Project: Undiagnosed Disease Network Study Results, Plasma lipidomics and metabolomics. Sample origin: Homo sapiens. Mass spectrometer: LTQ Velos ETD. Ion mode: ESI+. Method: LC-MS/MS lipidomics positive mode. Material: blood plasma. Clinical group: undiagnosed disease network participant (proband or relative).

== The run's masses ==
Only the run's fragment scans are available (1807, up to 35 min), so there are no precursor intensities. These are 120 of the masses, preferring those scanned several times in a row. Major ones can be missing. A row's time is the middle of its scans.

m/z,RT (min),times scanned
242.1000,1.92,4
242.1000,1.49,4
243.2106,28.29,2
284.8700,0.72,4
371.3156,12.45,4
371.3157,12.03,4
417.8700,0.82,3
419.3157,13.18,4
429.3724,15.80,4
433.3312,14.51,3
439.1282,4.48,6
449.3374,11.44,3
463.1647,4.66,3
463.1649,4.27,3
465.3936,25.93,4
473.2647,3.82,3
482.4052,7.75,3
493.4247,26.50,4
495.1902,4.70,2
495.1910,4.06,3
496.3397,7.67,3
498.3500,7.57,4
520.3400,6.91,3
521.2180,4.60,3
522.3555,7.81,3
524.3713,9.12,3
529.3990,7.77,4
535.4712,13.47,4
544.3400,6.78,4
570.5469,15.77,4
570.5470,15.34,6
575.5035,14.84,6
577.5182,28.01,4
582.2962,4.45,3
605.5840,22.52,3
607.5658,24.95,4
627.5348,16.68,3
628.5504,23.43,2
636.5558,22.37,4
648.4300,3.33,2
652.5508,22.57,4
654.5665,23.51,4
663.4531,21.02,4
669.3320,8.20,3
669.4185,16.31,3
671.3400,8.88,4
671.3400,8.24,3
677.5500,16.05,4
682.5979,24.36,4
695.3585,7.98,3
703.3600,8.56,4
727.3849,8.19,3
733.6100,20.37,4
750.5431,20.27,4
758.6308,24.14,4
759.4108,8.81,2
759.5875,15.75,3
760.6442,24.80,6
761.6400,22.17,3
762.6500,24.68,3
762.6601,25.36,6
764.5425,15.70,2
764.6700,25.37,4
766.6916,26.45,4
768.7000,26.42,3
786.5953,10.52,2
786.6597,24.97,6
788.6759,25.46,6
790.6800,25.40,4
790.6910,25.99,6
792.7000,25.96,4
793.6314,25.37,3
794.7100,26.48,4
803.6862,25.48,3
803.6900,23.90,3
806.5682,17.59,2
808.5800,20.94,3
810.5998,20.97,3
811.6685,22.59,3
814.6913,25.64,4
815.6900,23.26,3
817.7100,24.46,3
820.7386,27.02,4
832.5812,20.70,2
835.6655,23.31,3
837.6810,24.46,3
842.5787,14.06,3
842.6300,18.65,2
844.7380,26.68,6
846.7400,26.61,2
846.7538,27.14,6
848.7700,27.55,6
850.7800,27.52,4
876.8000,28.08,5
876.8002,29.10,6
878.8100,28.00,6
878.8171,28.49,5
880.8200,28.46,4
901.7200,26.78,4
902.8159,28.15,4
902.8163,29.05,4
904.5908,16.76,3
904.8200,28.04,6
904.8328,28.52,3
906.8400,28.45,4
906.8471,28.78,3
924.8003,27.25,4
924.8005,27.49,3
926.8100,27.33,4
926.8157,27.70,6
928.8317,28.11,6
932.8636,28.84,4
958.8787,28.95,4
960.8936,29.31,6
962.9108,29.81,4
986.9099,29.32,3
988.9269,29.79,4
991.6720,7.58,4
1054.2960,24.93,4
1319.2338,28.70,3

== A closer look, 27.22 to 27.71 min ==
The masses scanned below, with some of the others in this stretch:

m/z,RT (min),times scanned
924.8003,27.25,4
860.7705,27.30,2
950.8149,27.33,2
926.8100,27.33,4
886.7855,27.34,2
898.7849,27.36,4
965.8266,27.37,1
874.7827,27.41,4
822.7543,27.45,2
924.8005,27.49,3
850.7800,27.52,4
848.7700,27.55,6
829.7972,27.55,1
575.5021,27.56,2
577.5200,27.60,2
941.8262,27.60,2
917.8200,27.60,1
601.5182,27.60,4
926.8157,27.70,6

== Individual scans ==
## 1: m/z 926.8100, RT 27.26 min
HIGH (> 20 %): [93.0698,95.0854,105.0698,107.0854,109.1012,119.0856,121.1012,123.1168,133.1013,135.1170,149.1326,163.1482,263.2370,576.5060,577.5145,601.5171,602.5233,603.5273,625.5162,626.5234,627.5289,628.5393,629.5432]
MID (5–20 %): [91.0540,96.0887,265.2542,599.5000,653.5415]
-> The ion is C59H106NO6+. What was isolated is the M+2 isotope of that ion.

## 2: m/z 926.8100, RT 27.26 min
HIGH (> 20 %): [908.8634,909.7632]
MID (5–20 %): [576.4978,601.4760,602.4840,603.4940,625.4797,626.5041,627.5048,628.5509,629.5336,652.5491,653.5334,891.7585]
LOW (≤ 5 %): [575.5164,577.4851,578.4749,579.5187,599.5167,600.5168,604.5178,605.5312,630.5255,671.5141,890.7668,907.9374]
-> Ion formula probably C59H106NO6+. What was isolated is the M+2 isotope of that ion.

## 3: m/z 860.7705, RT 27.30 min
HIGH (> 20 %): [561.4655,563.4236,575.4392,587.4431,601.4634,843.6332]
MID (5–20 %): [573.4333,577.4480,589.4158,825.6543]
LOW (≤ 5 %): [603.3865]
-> The ion is C54H102NO6+. A better scan would help confirm this. Much of the strong signal is not assigned to this ion.

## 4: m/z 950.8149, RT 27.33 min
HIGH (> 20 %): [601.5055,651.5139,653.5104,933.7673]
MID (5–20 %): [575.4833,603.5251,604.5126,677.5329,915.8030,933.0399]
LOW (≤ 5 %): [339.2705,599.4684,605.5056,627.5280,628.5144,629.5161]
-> Ion formula probably C61H108NO6+. Much of the strong signal is not assigned to this ion.

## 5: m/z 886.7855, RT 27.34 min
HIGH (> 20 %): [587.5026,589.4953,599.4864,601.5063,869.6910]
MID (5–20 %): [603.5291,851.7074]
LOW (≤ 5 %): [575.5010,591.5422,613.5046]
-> Ion formula probably C56H104NO6+. Much of the strong signal is not assigned to this ion.

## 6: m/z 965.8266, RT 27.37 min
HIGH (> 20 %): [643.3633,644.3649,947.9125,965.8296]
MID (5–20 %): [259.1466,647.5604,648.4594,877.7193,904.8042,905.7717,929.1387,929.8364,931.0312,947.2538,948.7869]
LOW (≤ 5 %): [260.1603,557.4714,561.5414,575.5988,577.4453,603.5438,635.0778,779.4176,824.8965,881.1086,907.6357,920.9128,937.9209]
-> Ion formula probably C61H109N2O6+. Another ion of the same compound would help confirm this. Much of the strong signal is not assigned to this ion.

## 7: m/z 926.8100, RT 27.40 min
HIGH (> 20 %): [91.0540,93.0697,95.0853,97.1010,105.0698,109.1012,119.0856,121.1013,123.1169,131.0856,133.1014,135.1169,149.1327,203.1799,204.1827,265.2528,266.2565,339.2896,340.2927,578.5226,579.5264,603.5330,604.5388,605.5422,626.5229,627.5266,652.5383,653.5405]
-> Ion formula probably C59H106NO6+. What was isolated is the M+2 isotope of that ion. (p = 0.89)

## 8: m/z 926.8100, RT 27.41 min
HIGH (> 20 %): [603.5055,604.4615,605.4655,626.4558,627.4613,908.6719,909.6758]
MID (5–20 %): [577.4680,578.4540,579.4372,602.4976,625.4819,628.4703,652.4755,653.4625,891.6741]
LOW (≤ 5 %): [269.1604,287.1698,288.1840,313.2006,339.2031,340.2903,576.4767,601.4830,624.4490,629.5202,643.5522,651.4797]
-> Ion formula probably C59H106NO6+. What was isolated is the M+2 isotope of that ion.

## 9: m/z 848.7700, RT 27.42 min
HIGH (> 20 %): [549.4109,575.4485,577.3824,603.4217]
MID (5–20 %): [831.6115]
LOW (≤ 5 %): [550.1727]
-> The ion is C53H102NO6+. A better scan would help confirm this. Much of the strong signal is not assigned to this ion.

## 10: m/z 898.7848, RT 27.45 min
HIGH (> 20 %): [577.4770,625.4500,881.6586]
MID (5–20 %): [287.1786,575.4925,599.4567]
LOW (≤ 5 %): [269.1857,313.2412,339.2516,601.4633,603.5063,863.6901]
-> Ion formula probably C57H104NO6+.

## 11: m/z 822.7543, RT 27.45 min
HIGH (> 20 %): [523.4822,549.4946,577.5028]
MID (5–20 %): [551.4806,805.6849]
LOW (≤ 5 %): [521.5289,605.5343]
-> Ion formula probably C51H100NO6+.

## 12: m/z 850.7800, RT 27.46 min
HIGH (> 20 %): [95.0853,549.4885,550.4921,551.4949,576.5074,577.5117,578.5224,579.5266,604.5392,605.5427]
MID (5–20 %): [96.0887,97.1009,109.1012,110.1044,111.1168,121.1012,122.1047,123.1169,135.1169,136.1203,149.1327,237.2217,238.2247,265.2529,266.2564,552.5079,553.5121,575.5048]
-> Ion formula probably C53H102NO6+. What was isolated is the M+2 isotope of that ion.

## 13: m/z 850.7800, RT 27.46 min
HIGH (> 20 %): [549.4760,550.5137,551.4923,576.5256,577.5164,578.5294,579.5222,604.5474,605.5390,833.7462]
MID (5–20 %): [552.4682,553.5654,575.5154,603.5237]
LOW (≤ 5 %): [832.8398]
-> Ion formula probably C53H102NO6+. What was isolated is the M+2 isotope of that ion. (p = 0.75)

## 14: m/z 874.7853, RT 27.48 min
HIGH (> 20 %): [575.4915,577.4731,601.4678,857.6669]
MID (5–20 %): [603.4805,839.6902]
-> The ion is C55H104NO6+. A better scan would help confirm this.

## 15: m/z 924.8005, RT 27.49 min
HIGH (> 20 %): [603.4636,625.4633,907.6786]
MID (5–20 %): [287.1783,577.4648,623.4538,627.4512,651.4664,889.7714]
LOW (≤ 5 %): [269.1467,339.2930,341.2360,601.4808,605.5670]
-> Ion formula probably C59H106NO6+.

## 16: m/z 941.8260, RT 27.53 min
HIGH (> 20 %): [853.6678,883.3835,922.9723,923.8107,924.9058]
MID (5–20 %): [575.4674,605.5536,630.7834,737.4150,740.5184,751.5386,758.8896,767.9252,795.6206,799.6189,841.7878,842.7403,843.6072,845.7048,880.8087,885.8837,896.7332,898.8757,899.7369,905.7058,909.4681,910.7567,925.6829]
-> Ion formula probably C59H109N2O6+. Another ion of the same compound would help confirm this.

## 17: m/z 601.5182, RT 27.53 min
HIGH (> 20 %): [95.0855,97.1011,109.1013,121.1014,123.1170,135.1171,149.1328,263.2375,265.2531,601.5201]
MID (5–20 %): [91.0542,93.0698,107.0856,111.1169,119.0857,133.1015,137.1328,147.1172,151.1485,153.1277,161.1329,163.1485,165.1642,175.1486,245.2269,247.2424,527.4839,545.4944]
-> Ion formula probably C39H69O4+. (p = 0.85).
Annotated peaks:
- 91.0542 = C7H7+
- 93.0698 = C7H9+
- 95.0855 = C7H11+
- 97.1011 = C7H13+
- 107.0856 = C8H11+
- 109.1013 = C8H13+
- 111.1169 = C8H15+
- 119.0857 = C9H11+
- 121.1014 = C9H13+
- 123.1170 = C9H15+
- 133.1015 = C10H13+
- 135.1171 = C10H15+
- 137.1328 = C10H17+
- 147.1172 = C11H15+
- 149.1328 = C11H17+
- 151.1485 = C11H19+
- 153.1277 = C10H17O+
- 161.1329 = C12H17+
- 163.1485 = C12H19+
- 165.1642 = C12H21+
- 175.1486 = C13H19+
- 245.2269 = C18H29+
- 247.2424 = C18H31+
- 263.2375 = C18H31O+
- 265.2531 = C18H33O+
- 527.4839 = C36H63O2+
- 545.4944 = C36H65O3+
- 601.5201 = precursor

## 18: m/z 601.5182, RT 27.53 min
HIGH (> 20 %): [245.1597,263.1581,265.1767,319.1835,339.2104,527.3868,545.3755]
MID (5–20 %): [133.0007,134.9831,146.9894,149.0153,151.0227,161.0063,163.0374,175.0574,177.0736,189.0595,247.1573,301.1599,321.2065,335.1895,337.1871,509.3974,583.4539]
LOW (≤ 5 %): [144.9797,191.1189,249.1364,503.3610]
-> Ion formula probably C39H69O4+. A better scan would help confirm this. Much of the strong signal is not assigned to this ion.

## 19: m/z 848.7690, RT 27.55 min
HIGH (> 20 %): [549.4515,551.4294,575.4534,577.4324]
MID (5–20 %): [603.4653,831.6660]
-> Ion formula probably C53H102NO6+. Much of the strong signal is not assigned to this ion.

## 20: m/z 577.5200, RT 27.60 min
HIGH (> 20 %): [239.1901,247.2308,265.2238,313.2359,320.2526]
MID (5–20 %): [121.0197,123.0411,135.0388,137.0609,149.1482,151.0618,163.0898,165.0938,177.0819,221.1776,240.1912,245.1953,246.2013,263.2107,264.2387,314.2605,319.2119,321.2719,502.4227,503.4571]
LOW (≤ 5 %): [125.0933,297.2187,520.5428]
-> Ion formula probably C37H69O4+. A better scan would help confirm this. Much of the strong signal is not assigned to this ion.

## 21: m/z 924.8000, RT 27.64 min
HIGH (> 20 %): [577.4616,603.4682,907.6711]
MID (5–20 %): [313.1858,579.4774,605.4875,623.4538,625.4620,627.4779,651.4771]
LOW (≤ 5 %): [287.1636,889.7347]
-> The ion is C59H106NO6+. A better scan would help confirm this. Much of the strong signal is not assigned to this ion.

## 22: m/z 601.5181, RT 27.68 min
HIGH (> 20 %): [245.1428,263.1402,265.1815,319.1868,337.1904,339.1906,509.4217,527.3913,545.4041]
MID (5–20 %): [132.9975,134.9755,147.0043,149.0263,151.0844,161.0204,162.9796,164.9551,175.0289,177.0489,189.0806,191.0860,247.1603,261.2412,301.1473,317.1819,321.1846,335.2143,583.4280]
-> Ion formula probably C39H69O4+. A better scan would help confirm this. Much of the strong signal is not assigned to this ion.

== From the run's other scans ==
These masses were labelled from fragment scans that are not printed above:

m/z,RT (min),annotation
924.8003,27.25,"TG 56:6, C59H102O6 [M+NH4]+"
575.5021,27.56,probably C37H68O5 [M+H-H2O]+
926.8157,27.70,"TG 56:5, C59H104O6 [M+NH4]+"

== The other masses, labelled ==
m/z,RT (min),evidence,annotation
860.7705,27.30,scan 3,probably C54H102NO6+ (the spectrum may be mixed)
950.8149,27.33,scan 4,tentatively C61H108NO6+ (the spectrum may be mixed)
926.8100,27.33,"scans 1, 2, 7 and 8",perhaps an isotope peak of C59H106NO6+
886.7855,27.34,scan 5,tentatively C56H104NO6+ (the spectrum may be mixed)
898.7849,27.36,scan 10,tentatively C57H104NO6+
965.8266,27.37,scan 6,tentatively C61H109N2O6+ (the spectrum may be mixed)
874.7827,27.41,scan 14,probably C55H104NO6+
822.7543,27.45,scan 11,tentatively C51H100NO6+
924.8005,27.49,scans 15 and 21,tentatively C59H106NO6+
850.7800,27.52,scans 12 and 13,perhaps an isotope peak of C53H102NO6+
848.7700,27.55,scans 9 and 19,probably C53H102NO6+ (the spectrum may be mixed)
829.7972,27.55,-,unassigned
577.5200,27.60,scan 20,tentatively C37H69O4+ (the spectrum may be mixed)
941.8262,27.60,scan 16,tentatively C59H109N2O6+
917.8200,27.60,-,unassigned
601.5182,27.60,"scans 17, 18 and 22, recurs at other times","tentatively C39H69O4+ (perhaps background, or a peak's tail)"